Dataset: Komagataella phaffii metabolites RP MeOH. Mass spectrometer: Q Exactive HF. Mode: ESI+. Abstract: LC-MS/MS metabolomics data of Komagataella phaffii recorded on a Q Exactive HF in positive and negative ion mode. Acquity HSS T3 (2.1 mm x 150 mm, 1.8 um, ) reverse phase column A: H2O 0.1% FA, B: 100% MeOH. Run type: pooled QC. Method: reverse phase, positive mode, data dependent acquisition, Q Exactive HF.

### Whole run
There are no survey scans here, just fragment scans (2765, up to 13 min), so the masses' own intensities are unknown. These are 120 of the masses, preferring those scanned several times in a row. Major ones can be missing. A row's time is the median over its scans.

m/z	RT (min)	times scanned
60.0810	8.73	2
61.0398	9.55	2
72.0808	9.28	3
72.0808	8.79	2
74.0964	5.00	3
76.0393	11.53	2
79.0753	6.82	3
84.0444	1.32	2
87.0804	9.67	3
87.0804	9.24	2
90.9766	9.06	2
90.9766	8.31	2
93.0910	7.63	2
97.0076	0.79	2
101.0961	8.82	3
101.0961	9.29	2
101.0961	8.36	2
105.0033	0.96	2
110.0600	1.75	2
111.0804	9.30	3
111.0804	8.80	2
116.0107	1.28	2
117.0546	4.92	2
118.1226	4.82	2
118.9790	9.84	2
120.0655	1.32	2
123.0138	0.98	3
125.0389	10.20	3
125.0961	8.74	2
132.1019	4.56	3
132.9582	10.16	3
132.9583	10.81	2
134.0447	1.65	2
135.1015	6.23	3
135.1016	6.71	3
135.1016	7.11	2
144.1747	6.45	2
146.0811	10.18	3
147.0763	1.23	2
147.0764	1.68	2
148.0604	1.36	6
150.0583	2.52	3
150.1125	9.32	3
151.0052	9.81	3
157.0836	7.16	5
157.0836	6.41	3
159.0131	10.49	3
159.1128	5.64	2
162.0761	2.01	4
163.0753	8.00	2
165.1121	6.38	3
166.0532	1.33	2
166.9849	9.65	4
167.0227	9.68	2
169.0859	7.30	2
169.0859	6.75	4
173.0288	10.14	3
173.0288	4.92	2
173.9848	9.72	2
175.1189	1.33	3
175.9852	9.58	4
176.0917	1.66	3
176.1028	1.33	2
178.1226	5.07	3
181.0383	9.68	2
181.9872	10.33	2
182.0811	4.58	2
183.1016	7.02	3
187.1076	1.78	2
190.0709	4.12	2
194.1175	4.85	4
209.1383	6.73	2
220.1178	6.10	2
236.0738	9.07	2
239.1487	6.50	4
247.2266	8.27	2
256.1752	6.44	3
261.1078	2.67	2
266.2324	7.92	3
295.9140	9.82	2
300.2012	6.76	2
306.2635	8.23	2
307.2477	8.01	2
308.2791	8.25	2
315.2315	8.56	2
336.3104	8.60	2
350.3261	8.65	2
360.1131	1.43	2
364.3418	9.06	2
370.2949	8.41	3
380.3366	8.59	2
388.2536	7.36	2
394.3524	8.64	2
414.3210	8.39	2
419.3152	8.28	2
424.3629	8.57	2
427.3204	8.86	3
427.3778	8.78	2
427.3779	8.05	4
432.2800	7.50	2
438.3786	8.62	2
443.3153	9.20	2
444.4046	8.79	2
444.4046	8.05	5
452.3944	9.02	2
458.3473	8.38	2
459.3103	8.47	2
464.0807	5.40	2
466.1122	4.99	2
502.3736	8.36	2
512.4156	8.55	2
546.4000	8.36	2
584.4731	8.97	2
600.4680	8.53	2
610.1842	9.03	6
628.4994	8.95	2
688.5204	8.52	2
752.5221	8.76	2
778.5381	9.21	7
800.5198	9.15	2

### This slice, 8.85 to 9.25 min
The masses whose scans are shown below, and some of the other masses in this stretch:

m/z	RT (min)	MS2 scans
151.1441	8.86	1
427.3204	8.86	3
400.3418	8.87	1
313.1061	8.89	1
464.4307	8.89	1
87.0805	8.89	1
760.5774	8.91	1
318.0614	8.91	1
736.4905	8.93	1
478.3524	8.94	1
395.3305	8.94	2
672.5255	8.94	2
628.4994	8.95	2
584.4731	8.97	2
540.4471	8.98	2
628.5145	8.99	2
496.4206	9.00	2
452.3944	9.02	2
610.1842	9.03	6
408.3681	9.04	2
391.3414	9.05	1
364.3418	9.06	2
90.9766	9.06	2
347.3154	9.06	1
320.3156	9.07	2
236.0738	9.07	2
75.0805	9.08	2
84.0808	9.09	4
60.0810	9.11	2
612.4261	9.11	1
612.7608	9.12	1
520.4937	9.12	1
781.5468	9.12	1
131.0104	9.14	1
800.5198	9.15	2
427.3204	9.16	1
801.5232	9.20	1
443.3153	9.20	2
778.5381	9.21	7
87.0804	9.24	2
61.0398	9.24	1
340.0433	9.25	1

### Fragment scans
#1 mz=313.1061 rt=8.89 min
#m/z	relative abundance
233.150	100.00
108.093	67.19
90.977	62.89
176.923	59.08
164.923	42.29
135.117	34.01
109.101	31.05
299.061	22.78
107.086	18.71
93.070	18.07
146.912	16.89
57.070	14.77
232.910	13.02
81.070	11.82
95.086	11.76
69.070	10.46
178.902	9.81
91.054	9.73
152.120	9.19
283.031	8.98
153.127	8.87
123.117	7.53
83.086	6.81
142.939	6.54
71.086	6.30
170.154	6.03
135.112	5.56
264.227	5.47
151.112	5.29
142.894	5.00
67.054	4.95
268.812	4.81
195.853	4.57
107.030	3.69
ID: Losses from the precursor: SO3 to 233.150. Low-mass fragments fit 135.117 C10H15+, 109.101 C8H13+, 107.086 C8H11+, 93.070 C7H9+, 57.070 C4H9+.

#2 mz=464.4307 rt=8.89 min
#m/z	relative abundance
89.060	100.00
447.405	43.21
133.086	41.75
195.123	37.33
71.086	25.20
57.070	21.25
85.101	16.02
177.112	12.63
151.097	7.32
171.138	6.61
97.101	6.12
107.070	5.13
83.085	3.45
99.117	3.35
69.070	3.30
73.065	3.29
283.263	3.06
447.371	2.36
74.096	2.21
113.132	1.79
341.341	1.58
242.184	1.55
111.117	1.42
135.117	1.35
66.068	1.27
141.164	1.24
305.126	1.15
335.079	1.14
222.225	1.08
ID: Fragment formulas: 447.405 C26H55O5+, 195.123 C8H19O5+, 71.086 C5H11+. Tentatively 2-[2-[2-(2-octadecoxyethoxy)ethoxy]ethoxy]ethanol, CCCCCCCCCCCCCCCCCCOCCOCCOCCOCCO or a related isomer (C26H54O5, [M+NH4]+). Class: Organooxygen compounds.

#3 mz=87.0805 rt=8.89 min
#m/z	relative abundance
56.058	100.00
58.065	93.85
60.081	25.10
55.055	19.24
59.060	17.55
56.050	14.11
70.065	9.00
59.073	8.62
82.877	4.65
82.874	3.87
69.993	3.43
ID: Likely formula C5H10O ([M+H]+, ion C5H11O+). Much of the strong signal is not assigned to this ion.

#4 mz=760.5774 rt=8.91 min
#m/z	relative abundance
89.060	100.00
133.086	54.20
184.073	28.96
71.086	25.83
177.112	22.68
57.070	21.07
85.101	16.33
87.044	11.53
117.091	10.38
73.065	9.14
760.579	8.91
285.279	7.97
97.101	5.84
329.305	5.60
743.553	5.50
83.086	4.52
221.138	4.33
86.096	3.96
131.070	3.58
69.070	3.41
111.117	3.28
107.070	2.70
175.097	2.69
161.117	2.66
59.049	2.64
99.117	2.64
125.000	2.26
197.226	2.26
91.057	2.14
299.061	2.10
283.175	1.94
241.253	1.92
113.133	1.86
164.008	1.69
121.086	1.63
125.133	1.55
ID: Fragments: 177.112 C8H17O4+, 133.086 C6H13O3+, 89.060 C4H9O2+, 71.086 C5H11+. Tentatively CCCCCCCCCCCCCCOCCOCCOCCOCCOCCOCCOCCOCCOCCOCCOCCOCCO or a related isomer (C38H78O13, [M+NH4]+).

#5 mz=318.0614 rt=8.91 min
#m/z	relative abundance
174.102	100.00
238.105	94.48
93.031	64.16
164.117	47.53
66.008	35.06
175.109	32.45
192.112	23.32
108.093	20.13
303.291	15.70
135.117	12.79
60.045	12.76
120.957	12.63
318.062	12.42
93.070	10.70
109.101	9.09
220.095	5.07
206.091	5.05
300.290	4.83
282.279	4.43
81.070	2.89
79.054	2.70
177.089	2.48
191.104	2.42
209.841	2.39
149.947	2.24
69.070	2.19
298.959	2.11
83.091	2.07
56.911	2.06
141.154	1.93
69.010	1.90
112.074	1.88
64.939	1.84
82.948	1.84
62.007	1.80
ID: Tentative formulas, best first: C10H17NNaO7S+ 0.32. Losses from the precursor: SO3 to 238.105. Low-mass fragments fit 109.101 C8H13+, 93.070 C7H9+, 60.045 C2H6NO+.

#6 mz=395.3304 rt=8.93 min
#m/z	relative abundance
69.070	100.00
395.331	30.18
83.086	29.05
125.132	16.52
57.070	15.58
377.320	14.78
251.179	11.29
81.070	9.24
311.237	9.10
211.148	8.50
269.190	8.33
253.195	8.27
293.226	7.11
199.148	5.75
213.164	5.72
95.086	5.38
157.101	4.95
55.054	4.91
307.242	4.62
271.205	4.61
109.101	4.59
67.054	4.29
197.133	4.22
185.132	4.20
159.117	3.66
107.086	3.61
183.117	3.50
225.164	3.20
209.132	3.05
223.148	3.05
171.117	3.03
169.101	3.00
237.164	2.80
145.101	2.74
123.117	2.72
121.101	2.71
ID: Assigned product ions: 83.086 C6H11+, 69.070 C5H9+. Likely formula C28H42O ([M+H]+, ion C28H43O+). Class: Steroids and steroid derivatives.
Candidates, with the chance of each: CC(C)C(C)C=CC(C)C1CC=C2C3=C(CCC21C)C1(C)CCC(O)CC1=CC3 as [M+H]+, p=27%; Cerevisterol, CC(C)C(C)C=CC(C)C1CCC2C3=CC(O)C4(O)CC(O)CCC4(C)C3CCC21C as [M+H-2H2O]+, p=14%; none of these, p=59%

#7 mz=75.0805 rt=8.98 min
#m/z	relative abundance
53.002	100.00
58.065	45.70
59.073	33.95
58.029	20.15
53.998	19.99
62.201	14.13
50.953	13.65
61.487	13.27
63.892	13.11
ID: Tentative composition C4H11O+. This scan alone may not settle the call.

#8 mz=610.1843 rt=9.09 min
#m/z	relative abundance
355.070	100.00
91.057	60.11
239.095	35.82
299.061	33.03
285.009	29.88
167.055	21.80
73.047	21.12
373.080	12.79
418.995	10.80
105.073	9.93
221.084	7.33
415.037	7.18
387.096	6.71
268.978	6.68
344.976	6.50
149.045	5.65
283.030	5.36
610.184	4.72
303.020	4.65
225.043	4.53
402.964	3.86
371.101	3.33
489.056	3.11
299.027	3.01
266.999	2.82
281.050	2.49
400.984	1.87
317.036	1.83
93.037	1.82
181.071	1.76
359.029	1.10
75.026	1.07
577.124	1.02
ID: Likely siloxane background ion.

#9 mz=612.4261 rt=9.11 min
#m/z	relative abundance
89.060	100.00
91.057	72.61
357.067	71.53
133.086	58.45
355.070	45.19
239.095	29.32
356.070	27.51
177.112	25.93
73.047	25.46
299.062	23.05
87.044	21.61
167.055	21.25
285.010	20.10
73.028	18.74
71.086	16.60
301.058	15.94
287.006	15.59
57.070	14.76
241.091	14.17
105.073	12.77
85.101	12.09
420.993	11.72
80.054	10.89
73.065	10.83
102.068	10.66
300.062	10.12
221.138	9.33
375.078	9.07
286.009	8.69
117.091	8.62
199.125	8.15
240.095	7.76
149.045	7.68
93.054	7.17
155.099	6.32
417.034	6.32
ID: Low-mass fragments fit 133.086 C6H13O3+, 89.060 C4H9O2+, 87.044 C4H7O2+, 73.028 C3H5O2+, 71.086 C5H11+. Possible markers: 133.086 (polyethylene glycol unit), 89.060 (polyethylene glycol unit).

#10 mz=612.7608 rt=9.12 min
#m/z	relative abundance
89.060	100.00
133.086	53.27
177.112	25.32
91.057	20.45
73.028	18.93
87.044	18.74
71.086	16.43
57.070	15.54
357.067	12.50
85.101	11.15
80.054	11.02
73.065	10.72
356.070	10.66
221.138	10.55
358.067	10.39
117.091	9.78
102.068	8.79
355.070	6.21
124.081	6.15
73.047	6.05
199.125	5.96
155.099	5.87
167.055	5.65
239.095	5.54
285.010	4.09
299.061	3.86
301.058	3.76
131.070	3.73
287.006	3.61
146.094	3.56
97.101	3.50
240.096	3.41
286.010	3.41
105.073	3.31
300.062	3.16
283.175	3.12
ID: Low-mass fragments fit 133.086 C6H13O3+, 89.060 C4H9O2+, 87.044 C4H7O2+, 73.028 C3H5O2+, 71.086 C5H11+. Possible markers: 133.086 (polyethylene glycol unit), 89.060 (polyethylene glycol unit).

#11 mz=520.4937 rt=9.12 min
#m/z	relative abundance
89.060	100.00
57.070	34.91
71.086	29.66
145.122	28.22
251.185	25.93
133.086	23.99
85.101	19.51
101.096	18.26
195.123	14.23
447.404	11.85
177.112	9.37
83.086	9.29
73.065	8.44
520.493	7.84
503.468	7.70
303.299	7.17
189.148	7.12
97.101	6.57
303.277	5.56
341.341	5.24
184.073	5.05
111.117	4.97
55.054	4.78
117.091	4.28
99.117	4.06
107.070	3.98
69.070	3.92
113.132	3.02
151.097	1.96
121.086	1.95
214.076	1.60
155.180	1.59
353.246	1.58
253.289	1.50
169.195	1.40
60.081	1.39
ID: Fragment formulas: 251.185 C12H27O5+, 145.122 C8H17O2+, 101.096 C6H13O+, 85.101 C6H13+, 71.086 C5H11+, 57.070 C4H9+. Tentatively 2-[2-[2-(2-docosoxyethoxy)ethoxy]ethoxy]ethanol, CCCCCCCCCCCCCCCCCCCCCCOCCOCCOCCOCCO or a related isomer (C30H62O5, [M+NH4]+).

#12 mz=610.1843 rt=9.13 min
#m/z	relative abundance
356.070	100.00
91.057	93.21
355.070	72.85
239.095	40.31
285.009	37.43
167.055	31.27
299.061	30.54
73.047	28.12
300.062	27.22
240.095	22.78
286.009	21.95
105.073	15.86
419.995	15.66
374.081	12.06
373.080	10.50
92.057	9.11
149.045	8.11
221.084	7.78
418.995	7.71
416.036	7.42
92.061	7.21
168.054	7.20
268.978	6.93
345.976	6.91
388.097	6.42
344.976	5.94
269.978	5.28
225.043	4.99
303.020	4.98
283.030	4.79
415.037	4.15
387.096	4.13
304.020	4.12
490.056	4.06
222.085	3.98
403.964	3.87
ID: Likely siloxane background ion.

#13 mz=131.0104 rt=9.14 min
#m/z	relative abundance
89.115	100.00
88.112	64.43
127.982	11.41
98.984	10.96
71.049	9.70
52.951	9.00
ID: Losses from the precursor: CH4O to 98.984.

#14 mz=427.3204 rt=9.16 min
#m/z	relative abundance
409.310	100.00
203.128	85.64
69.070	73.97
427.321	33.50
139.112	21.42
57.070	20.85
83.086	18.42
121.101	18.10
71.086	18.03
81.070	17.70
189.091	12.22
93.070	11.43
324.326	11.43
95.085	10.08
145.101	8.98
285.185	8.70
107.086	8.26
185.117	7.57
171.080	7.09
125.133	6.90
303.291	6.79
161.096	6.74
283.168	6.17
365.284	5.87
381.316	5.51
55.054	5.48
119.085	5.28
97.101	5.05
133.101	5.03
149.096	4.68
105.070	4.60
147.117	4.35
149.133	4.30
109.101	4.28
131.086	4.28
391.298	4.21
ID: Likely formula C28H42O3 ([M+H]+, ion C28H43O3+). Class: Steroids and steroid derivatives. This scan alone may not settle the call.
Candidates for C28H42O3 [M+H]+, with the chance of each: 5,8-Epidioxyergosta-6,9(11),22-trien-3-ol, CC(C)C(C)C=CC(C)C1CCC2C34C=CC5(CC(O)CCC5(C)C3=CCC12C)OO4, p=6%; CC(C)C(C)C=CC(C)C1CCC2C3C(=O)C4OC45CC(O)CCC5(C)C3=CCC12C, p=5%; none of these, p=89%

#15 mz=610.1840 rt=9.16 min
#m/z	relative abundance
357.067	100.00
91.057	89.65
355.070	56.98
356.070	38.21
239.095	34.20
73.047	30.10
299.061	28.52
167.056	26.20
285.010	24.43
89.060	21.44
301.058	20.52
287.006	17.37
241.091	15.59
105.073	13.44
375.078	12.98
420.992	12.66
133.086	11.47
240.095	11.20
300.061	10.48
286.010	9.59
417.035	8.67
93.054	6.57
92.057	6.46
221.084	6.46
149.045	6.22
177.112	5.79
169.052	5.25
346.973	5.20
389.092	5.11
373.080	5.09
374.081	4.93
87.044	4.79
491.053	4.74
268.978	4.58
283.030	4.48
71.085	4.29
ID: Likely siloxane background ion. This scan alone may not settle the call.

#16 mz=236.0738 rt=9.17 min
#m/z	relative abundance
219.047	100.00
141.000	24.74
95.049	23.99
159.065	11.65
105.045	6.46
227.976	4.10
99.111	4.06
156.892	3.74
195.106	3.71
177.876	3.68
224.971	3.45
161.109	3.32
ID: Peaks explained: 219.047 C12H11O2S+, 141.000 C6H5O2S+. Likely Diphenylsulfone, O=S(=O)(c1ccccc1)c1ccccc1 (C12H10O2S, [M+NH4]+). Class: Benzene and substituted derivatives.
Candidates for C12H10O2S [M+NH4]+, with the chance of each: Diphenylsulfone, O=S(=O)(c1ccccc1)c1ccccc1, p=73%; none of these, p=27%

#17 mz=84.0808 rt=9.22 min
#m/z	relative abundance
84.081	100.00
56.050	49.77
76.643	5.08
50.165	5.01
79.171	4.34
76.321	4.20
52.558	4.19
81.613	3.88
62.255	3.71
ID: Likely formula C5H9N ([M+H]+, ion C5H10N+). This scan alone may not settle the call.
Candidates for C5H9N [M+H]+, with the chance of each: 1-methyl-1-azaspiro[2.2]pentane, CN1CC12CC2, p=6%; 2-Methylbutyronitrile, CCC(C)C#N, p=4%; N-ethylcyclopropen-1-amine, CCNC1=CC1, p=4%; none of these, p=86%

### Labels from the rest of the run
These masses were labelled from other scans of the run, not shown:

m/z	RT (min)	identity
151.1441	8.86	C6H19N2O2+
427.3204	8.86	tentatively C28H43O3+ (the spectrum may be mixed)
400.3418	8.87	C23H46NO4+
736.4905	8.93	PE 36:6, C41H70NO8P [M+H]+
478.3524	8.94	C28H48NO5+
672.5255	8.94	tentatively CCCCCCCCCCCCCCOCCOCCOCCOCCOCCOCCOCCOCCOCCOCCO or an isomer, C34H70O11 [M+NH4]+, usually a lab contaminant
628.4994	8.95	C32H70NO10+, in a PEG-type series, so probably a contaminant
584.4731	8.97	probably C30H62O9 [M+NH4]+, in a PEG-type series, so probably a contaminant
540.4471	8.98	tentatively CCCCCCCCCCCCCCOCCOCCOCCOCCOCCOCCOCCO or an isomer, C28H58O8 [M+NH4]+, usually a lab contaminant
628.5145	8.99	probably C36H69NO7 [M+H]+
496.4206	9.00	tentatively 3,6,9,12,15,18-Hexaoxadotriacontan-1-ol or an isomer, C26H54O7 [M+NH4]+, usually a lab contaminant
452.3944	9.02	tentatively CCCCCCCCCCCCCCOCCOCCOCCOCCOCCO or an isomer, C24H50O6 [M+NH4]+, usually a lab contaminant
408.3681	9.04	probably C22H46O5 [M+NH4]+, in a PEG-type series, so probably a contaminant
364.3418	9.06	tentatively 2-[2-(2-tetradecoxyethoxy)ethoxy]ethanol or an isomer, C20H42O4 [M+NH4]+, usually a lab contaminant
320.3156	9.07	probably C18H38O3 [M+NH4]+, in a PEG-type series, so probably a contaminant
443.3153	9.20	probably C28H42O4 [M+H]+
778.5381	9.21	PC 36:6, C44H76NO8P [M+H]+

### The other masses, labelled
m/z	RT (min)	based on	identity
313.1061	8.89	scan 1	no label
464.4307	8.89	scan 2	tentatively 2-[2-[2-(2-octadecoxyethoxy)ethoxy]ethoxy]ethanol or an isomer, C26H54O5 [M+NH4]+, usually a lab contaminant
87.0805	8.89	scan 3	probably C5H10O [M+H]+ (the spectrum may be mixed)
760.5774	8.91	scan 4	tentatively CCCCCCCCCCCCCCOCCOCCOCCOCCOCCOCCOCCOCCOCCOCCOCCOCCO or an isomer, C38H78O13 [M+NH4]+, usually a lab contaminant
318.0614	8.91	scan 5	no label
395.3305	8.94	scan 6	probably C28H42O [M+H]+
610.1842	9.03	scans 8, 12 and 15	probably a siloxane background ion
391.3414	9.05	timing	probably [M+H]+ of the molecule that gives 408.3681 (C22H46O5), in a PEG-type series, so probably a contaminant
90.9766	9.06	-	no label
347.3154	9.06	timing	probably [M+H]+ of the molecule that gives 364.3418 (tentatively 2-[2-(2-tetradecoxyethoxy)ethoxy]ethanol or an isomer), usually a lab contaminant
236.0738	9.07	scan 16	likely Diphenylsulfone, C12H10O2S [M+NH4]+, usually a lab contaminant
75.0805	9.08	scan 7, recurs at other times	tentatively C4H11O+ (perhaps background, or a peak's tail)
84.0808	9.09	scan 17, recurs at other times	probably C5H9N [M+H]+ (perhaps background, or a peak's tail)
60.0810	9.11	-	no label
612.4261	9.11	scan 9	no label
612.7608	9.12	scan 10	no label
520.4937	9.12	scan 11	tentatively 2-[2-[2-(2-docosoxyethoxy)ethoxy]ethoxy]ethanol or an isomer, C30H62O5 [M+NH4]+, usually a lab contaminant
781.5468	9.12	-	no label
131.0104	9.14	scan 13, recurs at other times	no label (perhaps background, or a peak's tail)
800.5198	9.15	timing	probably [M+Na]+ of the molecule that gives 778.5381 (PC 36:6)
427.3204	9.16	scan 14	probably C28H42O3 [M+H]+
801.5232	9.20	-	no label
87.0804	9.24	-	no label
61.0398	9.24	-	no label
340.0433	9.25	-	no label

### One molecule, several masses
- At 9.04 min, 2 masses probably come from one molecule, C22H46O5, in a PEG-type series, so probably a contaminant: 408.3681 [M+NH4]+ and 391.3414 [M+H]+.
- At 9.06 min, 2 masses probably come from one molecule, tentatively 2-[2-(2-tetradecoxyethoxy)ethoxy]ethanol or an isomer (C20H42O4), usually a lab contaminant: 364.3418 [M+NH4]+ and 347.3154 [M+H]+.
- At 9.21 min, 2 masses probably come from one molecule, PC 36:6 (C44H76NO8P): 778.5381 [M+H]+ and 800.5198 [M+Na]+.